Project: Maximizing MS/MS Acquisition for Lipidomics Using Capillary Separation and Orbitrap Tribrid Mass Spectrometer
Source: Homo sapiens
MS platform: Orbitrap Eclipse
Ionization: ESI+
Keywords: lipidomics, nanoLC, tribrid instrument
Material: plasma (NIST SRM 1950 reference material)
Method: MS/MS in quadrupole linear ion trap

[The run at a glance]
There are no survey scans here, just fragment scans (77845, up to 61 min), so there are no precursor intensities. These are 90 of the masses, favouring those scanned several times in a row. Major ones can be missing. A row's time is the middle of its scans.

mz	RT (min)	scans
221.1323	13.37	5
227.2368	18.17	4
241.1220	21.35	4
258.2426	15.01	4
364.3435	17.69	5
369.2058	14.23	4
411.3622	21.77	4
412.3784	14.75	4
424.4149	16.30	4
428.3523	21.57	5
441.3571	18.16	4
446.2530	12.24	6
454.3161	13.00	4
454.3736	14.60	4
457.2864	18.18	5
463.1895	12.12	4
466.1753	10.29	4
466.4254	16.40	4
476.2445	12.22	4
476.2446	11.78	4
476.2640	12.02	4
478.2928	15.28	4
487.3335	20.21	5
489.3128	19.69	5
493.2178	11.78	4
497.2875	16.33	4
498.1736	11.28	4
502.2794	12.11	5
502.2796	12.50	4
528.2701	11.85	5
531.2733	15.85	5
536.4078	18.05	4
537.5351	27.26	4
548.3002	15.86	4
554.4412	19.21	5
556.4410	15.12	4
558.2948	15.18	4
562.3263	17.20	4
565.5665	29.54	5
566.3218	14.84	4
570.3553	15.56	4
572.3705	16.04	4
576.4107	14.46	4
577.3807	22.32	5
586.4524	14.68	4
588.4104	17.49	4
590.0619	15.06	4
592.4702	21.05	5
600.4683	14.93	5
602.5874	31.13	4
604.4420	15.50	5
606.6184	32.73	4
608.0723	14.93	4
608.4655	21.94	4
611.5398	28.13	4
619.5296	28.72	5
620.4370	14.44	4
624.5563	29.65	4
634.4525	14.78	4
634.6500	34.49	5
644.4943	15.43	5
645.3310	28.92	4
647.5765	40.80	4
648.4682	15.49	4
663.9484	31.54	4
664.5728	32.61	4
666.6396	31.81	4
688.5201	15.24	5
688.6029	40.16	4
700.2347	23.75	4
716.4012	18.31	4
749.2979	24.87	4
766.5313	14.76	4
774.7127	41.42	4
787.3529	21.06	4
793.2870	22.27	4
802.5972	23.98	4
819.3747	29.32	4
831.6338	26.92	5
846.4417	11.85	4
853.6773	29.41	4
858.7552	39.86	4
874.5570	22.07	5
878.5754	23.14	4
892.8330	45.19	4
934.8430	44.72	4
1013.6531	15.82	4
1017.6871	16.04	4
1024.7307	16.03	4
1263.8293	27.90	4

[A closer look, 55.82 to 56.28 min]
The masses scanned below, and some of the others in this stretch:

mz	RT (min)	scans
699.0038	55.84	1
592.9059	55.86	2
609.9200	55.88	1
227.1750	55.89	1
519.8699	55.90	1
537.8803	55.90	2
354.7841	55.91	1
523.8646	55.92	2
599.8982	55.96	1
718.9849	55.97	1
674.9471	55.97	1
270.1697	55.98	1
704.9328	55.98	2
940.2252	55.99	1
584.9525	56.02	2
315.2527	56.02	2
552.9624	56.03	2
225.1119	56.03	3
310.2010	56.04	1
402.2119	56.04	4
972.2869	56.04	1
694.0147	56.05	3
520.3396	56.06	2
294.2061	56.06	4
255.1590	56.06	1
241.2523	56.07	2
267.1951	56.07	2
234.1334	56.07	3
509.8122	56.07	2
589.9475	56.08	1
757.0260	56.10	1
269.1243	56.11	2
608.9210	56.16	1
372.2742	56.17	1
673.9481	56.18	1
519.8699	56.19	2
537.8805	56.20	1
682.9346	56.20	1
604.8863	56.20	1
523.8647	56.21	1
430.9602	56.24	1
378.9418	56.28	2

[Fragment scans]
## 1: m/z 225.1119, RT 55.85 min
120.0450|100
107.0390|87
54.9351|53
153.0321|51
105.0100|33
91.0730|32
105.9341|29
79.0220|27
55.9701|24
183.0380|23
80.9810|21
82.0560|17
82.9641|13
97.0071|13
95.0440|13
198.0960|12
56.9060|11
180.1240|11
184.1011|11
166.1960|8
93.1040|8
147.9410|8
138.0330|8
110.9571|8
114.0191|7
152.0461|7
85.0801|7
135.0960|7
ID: Composition C12H17O4+; not identified further. This scan alone may not settle the call. Some main peaks are unassigned, so the spectrum may be mixed.

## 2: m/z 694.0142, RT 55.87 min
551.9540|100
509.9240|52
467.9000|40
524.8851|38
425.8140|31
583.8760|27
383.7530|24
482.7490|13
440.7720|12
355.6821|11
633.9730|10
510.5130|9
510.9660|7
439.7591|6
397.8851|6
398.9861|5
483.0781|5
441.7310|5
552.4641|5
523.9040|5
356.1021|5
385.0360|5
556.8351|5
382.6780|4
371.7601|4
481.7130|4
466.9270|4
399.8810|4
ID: Reads as inorganic or metal-containing ion. Estimated probability 0.65.

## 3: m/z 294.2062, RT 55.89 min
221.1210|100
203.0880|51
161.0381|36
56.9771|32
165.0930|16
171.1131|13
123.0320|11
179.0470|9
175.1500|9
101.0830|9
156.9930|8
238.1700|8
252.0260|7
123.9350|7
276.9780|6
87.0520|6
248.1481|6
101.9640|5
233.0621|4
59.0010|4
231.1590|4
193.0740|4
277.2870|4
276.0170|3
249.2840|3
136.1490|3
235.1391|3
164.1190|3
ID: Tentative composition C17H28NO3+. Some main peaks are unassigned, so the spectrum may be mixed.

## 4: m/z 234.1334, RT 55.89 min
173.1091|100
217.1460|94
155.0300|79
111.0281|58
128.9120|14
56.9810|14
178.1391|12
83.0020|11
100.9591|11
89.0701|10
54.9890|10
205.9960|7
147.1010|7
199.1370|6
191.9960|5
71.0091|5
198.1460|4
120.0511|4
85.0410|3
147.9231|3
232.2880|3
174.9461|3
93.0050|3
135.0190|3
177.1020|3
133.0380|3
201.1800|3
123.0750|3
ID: Tentative composition C10H20NO5+. This scan alone may not settle the call. Some main peaks are unassigned, so the spectrum may be mixed.

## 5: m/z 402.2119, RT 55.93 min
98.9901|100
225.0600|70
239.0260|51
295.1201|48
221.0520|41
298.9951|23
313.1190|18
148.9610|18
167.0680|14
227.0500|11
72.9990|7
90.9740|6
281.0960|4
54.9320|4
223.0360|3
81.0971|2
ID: Tentative composition C19H32NO8+. This scan alone may not settle the call. Some main peaks are unassigned, so the spectrum may be mixed.

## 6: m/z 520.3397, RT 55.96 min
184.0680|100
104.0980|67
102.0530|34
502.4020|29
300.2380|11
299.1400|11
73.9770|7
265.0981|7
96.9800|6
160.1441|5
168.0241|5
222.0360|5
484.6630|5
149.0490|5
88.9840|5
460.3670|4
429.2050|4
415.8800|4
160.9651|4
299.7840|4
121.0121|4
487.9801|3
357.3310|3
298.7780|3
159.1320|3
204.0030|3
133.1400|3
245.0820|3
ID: Tentative composition C26H51NO7P+. Some main peaks are unassigned, so the spectrum may be mixed.

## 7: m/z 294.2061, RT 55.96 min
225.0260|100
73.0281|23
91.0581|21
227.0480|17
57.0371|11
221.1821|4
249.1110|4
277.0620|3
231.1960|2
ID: Tentative composition C17H28NO3+. Some main peaks are unassigned, so the spectrum may be mixed.

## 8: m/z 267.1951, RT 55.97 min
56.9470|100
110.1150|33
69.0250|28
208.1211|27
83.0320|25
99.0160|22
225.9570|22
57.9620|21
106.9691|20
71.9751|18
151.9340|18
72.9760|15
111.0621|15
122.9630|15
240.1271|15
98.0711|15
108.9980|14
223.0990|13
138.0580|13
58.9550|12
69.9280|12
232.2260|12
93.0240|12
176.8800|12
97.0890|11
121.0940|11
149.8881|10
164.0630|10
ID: Precursor loses C3H9N to 208.1211. Formula: undetermined. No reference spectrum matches.

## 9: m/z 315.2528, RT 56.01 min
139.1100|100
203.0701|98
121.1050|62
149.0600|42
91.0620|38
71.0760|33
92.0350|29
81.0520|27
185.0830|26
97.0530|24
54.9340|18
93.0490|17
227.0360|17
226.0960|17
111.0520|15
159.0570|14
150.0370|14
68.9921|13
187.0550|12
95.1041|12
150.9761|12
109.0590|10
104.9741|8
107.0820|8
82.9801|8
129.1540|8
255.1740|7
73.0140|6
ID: Tentative composition C18H35O4+. Some main peaks are unassigned, so the spectrum may be mixed.

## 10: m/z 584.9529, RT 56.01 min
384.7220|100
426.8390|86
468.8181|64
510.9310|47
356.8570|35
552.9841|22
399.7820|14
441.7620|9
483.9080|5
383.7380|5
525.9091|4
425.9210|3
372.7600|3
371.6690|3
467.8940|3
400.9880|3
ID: Reads as inorganic or metal-containing ion. Estimated probability 0.65.

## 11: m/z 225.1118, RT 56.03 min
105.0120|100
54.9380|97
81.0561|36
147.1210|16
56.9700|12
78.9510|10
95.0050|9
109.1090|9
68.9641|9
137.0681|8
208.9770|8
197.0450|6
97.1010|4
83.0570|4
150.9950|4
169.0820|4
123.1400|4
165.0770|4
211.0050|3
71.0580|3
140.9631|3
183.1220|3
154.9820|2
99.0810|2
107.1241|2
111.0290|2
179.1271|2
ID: Composition C12H17O4+; not identified further. This scan alone may not settle the call.

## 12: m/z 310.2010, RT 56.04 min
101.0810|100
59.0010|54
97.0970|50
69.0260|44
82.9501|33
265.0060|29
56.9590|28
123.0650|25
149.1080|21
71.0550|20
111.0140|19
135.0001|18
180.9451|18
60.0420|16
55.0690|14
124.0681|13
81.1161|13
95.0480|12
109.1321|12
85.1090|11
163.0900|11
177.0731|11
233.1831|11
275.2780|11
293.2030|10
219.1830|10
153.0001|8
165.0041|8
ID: Tentative composition C17H28NO4+. Some main peaks are unassigned, so the spectrum may be mixed.

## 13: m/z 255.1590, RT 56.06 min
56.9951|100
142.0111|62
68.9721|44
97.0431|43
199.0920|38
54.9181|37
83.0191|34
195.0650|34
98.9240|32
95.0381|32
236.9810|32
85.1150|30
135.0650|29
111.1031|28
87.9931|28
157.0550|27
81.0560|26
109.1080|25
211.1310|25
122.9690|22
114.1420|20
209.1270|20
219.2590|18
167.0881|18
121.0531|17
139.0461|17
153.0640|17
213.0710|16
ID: Formula: undetermined. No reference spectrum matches.

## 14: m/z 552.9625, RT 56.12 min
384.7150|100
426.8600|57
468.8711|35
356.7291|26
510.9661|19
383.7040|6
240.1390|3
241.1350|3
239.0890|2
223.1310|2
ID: Reads as inorganic or metal-containing ion. Estimated probability 0.65.

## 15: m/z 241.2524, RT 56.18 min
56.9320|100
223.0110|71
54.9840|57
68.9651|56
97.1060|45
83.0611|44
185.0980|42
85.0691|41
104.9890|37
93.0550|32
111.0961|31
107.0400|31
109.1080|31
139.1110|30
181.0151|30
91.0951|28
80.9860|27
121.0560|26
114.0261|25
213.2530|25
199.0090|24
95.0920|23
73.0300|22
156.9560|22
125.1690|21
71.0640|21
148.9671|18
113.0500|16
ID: Tentative composition C16H33O+. Some main peaks are unassigned, so the spectrum may be mixed.

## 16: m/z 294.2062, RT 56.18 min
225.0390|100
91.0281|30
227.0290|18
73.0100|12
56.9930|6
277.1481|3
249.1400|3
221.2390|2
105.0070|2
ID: Tentative composition C17H28NO3+. Some main peaks are unassigned, so the spectrum may be mixed.

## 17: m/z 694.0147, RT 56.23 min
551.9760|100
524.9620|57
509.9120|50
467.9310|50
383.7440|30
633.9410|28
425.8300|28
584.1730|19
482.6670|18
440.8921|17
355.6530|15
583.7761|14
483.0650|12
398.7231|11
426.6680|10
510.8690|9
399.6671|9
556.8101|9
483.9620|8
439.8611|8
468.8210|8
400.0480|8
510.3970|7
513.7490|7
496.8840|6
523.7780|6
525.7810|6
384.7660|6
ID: Reads as inorganic or metal-containing ion. Estimated probability 0.65.

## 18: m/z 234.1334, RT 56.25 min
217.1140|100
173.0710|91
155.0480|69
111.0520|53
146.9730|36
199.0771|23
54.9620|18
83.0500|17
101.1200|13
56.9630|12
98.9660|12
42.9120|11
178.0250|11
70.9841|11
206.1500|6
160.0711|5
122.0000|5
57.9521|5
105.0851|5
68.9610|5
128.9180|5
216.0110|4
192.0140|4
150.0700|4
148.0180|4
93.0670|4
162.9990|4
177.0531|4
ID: Tentative composition C10H20NO5+. This scan alone may not settle the call. Some main peaks are unassigned, so the spectrum may be mixed.

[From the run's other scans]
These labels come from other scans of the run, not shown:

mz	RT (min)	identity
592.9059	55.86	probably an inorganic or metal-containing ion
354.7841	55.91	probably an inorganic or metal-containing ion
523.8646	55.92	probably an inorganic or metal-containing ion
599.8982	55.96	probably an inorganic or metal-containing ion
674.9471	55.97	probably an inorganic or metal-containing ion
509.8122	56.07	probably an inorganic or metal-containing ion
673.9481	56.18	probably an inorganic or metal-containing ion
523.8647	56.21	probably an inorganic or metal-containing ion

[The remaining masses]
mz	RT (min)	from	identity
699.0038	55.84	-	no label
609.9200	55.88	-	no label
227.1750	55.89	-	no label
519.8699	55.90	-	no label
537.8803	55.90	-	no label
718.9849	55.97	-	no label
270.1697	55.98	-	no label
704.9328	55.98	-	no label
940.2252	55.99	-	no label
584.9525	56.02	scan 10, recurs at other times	probably an inorganic or metal-containing ion (perhaps background, or a peak's tail)
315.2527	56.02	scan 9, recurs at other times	tentatively C18H35O4+ (the spectrum may be mixed) (perhaps background, or a peak's tail)
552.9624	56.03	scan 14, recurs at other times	probably an inorganic or metal-containing ion (perhaps background, or a peak's tail)
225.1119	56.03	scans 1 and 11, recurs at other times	probably C12H17O4+ (the spectrum may be mixed) (perhaps background, or a peak's tail)
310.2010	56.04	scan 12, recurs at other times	tentatively C17H28NO4+ (the spectrum may be mixed) (perhaps background, or a peak's tail)
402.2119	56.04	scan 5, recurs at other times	tentatively C19H32NO8+ (the spectrum may be mixed) (perhaps background, or a peak's tail)
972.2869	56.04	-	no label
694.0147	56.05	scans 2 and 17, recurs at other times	probably an inorganic or metal-containing ion (perhaps background, or a peak's tail)
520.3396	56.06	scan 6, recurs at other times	tentatively C26H51NO7P+ (the spectrum may be mixed) (perhaps background, or a peak's tail)
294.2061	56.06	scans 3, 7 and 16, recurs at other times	tentatively C17H28NO3+ (the spectrum may be mixed) (perhaps background, or a peak's tail)
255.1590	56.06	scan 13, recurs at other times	no label (perhaps background, or a peak's tail)
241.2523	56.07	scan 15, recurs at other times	tentatively C16H33O+ (the spectrum may be mixed) (perhaps background, or a peak's tail)
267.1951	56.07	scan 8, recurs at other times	no label (perhaps background, or a peak's tail)
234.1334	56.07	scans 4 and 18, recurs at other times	tentatively C10H20NO5+ (the spectrum may be mixed) (perhaps background, or a peak's tail)
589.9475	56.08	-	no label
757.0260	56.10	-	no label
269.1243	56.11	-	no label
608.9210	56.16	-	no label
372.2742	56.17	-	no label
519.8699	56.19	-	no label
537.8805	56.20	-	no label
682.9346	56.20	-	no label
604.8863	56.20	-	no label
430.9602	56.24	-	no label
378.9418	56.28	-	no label